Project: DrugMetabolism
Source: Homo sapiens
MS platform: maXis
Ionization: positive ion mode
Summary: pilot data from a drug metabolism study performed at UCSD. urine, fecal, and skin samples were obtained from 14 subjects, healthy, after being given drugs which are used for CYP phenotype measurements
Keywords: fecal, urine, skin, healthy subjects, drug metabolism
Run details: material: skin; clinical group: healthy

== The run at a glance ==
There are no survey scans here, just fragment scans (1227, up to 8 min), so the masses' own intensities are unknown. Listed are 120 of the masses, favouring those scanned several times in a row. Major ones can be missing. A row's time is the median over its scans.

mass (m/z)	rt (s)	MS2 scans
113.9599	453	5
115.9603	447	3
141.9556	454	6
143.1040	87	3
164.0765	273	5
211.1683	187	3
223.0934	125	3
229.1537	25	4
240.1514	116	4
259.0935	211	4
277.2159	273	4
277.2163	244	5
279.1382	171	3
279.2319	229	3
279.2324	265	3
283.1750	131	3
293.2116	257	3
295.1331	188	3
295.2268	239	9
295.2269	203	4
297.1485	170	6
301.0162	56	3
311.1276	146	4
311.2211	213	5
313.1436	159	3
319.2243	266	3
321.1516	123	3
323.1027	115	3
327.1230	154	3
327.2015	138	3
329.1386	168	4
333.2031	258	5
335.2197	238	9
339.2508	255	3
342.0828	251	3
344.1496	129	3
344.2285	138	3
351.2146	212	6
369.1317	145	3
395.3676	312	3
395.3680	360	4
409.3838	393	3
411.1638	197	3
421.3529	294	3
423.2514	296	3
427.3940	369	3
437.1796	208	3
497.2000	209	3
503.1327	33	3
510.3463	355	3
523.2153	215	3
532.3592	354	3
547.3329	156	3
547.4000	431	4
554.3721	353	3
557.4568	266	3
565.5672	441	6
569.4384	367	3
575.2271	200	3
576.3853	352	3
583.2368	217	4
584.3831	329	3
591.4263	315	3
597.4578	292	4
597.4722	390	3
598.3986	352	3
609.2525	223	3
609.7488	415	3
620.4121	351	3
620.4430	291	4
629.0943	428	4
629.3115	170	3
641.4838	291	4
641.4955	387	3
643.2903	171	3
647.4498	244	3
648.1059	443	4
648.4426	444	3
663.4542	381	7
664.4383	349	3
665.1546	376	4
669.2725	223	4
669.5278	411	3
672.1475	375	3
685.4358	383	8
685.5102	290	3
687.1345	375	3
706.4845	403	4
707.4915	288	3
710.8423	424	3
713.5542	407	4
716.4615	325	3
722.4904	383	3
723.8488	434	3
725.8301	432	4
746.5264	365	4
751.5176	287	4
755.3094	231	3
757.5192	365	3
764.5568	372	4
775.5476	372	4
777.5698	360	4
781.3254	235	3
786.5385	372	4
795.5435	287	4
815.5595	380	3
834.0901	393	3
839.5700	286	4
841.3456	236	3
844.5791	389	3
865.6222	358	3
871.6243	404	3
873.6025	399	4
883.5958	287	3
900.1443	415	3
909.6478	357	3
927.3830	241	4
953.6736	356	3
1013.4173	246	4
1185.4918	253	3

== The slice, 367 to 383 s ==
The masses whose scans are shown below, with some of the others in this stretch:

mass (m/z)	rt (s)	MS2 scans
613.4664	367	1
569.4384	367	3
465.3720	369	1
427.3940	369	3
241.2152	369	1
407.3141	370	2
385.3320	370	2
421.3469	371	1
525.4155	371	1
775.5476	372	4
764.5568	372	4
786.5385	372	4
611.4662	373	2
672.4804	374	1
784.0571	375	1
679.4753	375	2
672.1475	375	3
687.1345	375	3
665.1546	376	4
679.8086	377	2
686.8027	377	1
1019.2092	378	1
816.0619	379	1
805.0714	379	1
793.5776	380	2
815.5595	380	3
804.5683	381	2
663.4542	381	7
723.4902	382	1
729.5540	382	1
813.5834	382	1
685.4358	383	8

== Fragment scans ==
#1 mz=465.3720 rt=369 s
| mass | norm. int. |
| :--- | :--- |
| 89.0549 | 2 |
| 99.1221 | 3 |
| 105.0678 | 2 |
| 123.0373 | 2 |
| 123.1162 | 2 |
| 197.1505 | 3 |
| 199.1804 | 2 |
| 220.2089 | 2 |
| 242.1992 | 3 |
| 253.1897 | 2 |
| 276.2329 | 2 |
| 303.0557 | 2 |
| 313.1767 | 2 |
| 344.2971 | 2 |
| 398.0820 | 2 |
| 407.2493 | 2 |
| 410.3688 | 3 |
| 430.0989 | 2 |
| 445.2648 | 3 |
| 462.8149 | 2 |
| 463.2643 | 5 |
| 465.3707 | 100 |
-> The ion is C30H50NaO2+. This ion alone may not settle the call.

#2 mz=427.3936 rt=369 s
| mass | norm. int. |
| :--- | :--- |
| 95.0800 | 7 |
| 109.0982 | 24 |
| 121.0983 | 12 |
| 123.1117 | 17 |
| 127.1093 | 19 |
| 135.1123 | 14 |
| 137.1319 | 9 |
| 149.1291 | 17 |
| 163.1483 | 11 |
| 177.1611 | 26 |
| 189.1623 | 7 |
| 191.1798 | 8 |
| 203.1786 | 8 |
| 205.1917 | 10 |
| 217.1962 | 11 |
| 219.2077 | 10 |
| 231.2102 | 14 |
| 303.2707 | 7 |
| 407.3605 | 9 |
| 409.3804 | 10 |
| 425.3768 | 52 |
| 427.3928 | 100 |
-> The ion is C30H51O+.

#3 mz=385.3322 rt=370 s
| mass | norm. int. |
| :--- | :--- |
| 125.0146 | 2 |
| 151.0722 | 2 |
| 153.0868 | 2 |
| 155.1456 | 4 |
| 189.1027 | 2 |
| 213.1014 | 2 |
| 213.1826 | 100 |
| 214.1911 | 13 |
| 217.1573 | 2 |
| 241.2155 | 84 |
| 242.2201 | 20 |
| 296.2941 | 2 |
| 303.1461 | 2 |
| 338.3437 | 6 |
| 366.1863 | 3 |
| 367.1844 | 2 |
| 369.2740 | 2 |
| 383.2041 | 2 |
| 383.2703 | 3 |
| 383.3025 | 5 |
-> Best ion formula, uncertain: C23H45O4+. Confidence 0.58.
Chance of each structure for C23H44O4 [M+H]+: 2-decanoyloxypropyl decanoate, CCCCCCCCCC(=O)OCC(C)OC(=O)CCCCCCCCC 0.38 | 3-decanoyloxypropyl decanoate, CCCCCCCCCC(=O)OCCCOC(=O)CCCCCCCCC 0.03 | other 0.59
Peak assignments: 213.1826 = C13H25O2+ | 241.2155 = C15H29O2+

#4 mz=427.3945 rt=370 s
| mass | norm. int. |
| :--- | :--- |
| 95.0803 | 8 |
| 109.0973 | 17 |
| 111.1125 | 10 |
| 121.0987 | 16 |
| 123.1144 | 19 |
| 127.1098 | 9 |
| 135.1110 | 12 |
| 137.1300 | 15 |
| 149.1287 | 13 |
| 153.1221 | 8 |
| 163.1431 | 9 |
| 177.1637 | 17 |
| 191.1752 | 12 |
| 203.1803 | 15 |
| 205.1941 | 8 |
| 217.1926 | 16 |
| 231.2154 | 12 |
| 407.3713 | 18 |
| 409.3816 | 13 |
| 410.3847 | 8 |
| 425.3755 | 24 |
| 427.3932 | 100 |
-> The ion is C30H51O+.

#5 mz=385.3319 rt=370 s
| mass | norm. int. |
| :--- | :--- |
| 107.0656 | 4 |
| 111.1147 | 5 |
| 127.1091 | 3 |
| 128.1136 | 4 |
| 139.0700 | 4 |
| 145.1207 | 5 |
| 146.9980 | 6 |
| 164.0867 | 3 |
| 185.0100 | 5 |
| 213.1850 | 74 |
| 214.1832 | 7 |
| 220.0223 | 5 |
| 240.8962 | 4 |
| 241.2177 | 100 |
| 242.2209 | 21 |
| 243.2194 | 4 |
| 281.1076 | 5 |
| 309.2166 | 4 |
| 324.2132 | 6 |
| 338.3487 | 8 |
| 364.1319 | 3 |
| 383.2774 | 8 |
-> Best ion formula, uncertain: C23H45O4+. Confidence 0.59.
Chance of each structure for C23H44O4 [M+H]+: CCCCC(CC)C(=O)OC(C)CC(OC(=O)C(CC)CCCC)C(C)C 0.07 | (2,2-dimethyl-3-octanoyloxypropyl) decanoate, CCCCCCCCCC(=O)OCC(C)(C)COC(=O)CCCCCCC 0.04 | other 0.89
Peak assignments: 111.1147 = C8H15+ | 145.1207 = C8H17O2+ | 213.1850 = C13H25O2+ | 241.2177 = C15H29O2+

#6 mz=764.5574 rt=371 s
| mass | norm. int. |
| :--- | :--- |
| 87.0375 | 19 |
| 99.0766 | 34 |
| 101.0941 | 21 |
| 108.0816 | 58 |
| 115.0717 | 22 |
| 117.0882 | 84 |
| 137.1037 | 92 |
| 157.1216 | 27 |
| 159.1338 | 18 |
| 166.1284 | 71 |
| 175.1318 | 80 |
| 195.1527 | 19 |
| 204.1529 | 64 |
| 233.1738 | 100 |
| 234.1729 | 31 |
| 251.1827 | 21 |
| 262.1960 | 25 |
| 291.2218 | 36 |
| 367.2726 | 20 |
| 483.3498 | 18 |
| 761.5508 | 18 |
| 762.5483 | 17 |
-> Best ion formula, uncertain: C42H79NNaO9+. This ion alone may not settle the call.

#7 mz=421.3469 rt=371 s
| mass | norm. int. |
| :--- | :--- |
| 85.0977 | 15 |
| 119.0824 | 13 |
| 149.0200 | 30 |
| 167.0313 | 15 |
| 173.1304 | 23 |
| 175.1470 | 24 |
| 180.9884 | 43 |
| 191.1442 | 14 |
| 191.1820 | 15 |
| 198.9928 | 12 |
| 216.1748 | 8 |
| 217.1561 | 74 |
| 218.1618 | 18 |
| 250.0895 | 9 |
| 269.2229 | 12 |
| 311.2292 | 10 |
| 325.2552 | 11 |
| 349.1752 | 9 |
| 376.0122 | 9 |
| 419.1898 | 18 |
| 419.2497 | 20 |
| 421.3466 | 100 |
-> Best ion formula, uncertain: C30H45O+. This scan alone may not settle the call.

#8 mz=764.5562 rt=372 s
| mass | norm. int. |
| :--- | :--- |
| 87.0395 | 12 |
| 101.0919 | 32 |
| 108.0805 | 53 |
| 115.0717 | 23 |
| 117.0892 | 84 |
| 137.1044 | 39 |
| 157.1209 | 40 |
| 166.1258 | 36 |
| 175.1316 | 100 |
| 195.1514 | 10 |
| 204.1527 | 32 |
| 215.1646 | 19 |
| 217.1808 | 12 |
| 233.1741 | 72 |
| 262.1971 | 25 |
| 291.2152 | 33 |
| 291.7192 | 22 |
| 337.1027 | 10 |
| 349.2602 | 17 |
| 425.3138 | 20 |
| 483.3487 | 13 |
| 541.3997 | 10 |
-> Small ions: 108.0805 C7H10N+. No formula scored well. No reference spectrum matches.

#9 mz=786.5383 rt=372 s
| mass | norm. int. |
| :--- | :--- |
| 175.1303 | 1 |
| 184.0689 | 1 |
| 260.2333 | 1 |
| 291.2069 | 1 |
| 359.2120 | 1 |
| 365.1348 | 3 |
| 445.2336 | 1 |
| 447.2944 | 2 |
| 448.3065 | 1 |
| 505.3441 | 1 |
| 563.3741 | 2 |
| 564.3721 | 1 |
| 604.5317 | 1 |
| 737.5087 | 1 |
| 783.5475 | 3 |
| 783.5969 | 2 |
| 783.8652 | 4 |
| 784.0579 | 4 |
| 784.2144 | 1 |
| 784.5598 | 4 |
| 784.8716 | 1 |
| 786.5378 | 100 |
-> Best ion formula, uncertain: C46H77NO7P+. This ion alone may not settle the call.

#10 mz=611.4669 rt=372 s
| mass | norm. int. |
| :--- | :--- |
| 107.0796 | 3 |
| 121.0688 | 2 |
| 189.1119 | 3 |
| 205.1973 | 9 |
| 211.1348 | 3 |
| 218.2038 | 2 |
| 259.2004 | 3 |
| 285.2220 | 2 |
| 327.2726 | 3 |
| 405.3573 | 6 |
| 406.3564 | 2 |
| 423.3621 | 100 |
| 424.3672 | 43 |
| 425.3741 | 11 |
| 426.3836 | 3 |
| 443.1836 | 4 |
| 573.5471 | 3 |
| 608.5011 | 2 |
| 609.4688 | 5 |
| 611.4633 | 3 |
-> C39H63O5+; most likely C39H62O5 as [M+H]+. No structure assigned. Confidence 0.71.
Peak assignments: 405.3573 = C23H49O5+ | 423.3621 = C30H47O+ | 425.3741 = C30H49O+ | 611.4633 = C39H63O5+ (precursor)

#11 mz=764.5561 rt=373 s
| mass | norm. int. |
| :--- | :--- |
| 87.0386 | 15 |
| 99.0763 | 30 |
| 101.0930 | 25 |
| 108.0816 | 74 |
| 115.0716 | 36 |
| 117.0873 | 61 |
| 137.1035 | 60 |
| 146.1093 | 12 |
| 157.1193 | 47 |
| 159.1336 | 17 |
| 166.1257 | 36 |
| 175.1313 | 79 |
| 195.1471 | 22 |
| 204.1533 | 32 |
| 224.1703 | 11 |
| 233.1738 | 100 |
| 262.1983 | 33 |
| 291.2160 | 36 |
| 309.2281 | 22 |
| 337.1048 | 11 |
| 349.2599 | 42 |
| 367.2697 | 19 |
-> Tentatively the lipid HexCer 36:2;O3 (C42H79NO9, [M+Na]+). This ion alone may not settle the call. Confidence 0.70.
Peak assignments: 108.0816 = C7H10N+ | 175.1313 = C9H19O3+ | 233.1738 = C12H25O4+ | 262.1983 = C13H28NO4+ | 291.2160 = C15H31O5+ | 367.2697 = C18H39O7+

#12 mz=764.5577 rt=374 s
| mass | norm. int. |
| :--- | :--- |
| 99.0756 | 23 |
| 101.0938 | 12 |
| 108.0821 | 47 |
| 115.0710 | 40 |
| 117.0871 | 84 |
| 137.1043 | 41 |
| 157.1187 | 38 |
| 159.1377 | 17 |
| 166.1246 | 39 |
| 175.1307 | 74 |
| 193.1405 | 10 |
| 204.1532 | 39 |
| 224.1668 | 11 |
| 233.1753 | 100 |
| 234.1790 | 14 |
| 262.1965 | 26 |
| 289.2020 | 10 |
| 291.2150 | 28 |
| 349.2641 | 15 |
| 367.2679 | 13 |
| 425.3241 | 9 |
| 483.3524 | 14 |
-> Best ion formula, uncertain: C42H79NNaO9+. This ion alone may not settle the call. Much of the strong signal is not assigned to this ion.

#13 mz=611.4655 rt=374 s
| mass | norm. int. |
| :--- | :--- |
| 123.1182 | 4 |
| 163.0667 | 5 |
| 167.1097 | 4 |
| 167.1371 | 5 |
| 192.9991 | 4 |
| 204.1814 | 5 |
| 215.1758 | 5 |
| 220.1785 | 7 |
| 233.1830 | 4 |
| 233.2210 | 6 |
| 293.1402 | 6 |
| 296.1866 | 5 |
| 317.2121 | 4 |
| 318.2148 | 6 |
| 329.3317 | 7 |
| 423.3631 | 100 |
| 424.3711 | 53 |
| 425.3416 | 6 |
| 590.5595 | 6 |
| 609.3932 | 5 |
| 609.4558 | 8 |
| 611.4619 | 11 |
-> C39H63O5+; most likely C39H62O5 as [M+H]+. No structure assigned. This scan alone may not settle the call. Confidence 0.81.
Peak assignments: 293.1402 = C16H21O5+ | 317.2121 = C20H29O3+ | 423.3631 = C30H47O+ | 425.3416 = C29H45O2+

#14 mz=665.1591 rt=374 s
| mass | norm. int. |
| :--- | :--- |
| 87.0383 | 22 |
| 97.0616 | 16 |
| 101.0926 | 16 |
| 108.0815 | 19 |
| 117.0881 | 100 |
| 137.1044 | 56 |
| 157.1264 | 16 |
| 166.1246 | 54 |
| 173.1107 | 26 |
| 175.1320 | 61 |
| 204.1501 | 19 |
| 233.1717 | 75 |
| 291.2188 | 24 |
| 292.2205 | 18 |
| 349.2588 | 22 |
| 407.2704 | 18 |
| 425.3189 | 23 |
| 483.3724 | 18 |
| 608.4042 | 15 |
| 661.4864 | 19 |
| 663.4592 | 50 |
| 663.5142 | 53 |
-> Small ions: 108.0815 C7H10N+. No formula scored well. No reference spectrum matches.

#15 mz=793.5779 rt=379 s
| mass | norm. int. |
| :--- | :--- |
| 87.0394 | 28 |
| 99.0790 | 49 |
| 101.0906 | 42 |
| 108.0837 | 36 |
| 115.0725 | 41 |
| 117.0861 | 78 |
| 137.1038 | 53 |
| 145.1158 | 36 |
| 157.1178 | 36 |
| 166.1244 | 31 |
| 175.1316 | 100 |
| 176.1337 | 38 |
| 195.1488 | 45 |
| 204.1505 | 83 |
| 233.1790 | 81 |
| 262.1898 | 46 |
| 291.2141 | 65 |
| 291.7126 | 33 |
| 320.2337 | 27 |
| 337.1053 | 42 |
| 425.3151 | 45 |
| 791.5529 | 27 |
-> Best ion formula, uncertain: C44H83NaO8P+. This ion alone may not settle the call.

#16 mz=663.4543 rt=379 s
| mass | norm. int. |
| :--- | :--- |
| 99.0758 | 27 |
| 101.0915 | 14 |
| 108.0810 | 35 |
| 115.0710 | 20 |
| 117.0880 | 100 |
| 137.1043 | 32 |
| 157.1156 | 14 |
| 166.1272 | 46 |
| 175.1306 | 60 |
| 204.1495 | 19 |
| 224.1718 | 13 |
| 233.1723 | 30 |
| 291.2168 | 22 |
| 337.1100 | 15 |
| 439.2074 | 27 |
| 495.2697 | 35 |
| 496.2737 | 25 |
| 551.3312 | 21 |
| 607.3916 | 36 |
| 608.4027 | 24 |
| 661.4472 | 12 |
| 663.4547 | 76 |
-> The ion is C42H64O4P+. This scan alone may not settle the call. Much of the strong signal is not assigned to this ion.

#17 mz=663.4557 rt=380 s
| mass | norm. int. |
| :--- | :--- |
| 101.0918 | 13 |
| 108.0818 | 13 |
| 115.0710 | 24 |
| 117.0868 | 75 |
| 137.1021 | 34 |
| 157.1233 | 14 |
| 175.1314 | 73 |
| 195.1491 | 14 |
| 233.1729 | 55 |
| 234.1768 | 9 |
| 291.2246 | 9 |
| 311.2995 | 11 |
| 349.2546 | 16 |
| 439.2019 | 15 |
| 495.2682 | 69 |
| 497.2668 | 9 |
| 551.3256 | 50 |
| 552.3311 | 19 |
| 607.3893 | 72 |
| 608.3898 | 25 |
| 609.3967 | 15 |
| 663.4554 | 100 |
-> The ion is C42H64O4P+. This scan alone may not settle the call.

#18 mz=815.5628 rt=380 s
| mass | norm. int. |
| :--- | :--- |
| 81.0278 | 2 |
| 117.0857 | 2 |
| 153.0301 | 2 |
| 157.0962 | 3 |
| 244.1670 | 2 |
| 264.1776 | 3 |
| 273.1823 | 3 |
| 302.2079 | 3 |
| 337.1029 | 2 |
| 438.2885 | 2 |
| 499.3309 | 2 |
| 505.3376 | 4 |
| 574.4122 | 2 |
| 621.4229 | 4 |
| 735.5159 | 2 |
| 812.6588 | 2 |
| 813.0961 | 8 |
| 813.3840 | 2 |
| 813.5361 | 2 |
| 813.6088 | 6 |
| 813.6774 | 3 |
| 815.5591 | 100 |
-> Best ion formula, uncertain: C46H81NaO8P+. This ion alone may not settle the call.

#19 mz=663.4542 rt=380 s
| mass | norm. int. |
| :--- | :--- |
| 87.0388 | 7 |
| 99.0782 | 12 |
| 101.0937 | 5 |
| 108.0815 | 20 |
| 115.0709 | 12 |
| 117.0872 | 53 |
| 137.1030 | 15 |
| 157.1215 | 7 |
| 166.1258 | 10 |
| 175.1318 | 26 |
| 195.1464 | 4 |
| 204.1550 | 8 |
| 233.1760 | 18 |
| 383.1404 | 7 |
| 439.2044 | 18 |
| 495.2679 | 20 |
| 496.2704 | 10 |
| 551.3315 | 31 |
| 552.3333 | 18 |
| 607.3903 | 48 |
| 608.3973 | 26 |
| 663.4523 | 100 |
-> The ion is C42H64O4P+. This scan alone may not settle the call.

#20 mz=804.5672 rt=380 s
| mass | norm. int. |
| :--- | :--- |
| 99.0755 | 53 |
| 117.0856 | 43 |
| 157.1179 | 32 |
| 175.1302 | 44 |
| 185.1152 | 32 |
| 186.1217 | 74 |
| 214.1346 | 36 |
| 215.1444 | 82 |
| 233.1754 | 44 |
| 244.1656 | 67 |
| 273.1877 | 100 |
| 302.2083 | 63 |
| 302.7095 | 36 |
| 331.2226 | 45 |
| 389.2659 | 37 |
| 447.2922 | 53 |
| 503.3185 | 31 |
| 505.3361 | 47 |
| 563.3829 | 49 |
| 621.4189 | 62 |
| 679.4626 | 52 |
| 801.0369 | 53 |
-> Best ion formula, uncertain: C45H79N3O7P+. This ion alone may not settle the call. Confidence 0.63.
Peak assignments: 186.1217 = C8H16N3O2+ | 215.1444 = C15H19O+ | 244.1656 = C11H22N3O3+ | 503.3185 = C25H48N2O6P+ | 505.3361 = C25H50N2O6P+ | 621.4189 = C36H62O6P+ | 679.4626 = C39H68O7P+

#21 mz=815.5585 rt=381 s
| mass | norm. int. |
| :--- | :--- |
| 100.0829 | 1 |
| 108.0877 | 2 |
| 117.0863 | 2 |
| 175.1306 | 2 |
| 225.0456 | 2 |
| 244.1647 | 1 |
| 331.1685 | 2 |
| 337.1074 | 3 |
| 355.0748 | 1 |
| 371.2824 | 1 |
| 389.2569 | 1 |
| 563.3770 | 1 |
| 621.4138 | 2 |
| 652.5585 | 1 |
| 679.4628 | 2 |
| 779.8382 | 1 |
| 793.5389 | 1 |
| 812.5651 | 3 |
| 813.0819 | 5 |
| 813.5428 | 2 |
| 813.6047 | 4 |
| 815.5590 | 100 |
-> Best ion formula, uncertain: C46H81NaO8P+. This ion alone may not settle the call.

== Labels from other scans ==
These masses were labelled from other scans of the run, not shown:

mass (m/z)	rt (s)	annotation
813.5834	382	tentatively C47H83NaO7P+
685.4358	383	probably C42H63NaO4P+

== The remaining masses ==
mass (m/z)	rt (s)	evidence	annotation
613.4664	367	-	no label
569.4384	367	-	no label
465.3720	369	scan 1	probably C30H50NaO2+
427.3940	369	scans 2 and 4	probably C30H51O+
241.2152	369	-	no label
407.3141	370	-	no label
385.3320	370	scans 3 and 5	tentatively C23H45O4+
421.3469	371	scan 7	tentatively C30H45O+
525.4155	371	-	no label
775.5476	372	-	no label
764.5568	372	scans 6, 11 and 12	tentatively HexCer 36:2;O3, C42H79NO9 [M+Na]+
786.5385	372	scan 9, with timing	tentatively C46H77NO7P+, though it may just be [M+2Na-H]+ of the molecule that gives 764.5568 (tentatively HexCer 36:2;O3)
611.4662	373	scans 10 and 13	probably C39H62O5 [M+H]+
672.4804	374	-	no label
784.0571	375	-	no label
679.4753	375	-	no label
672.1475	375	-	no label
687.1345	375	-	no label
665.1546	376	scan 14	no label
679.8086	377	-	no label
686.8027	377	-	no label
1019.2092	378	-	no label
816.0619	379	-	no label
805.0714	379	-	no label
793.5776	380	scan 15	tentatively C44H83NaO8P+
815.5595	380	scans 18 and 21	tentatively C46H81NaO8P+
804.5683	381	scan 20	tentatively C45H79N3O7P+
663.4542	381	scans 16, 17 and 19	probably C42H64O4P+ (the spectrum may be mixed)
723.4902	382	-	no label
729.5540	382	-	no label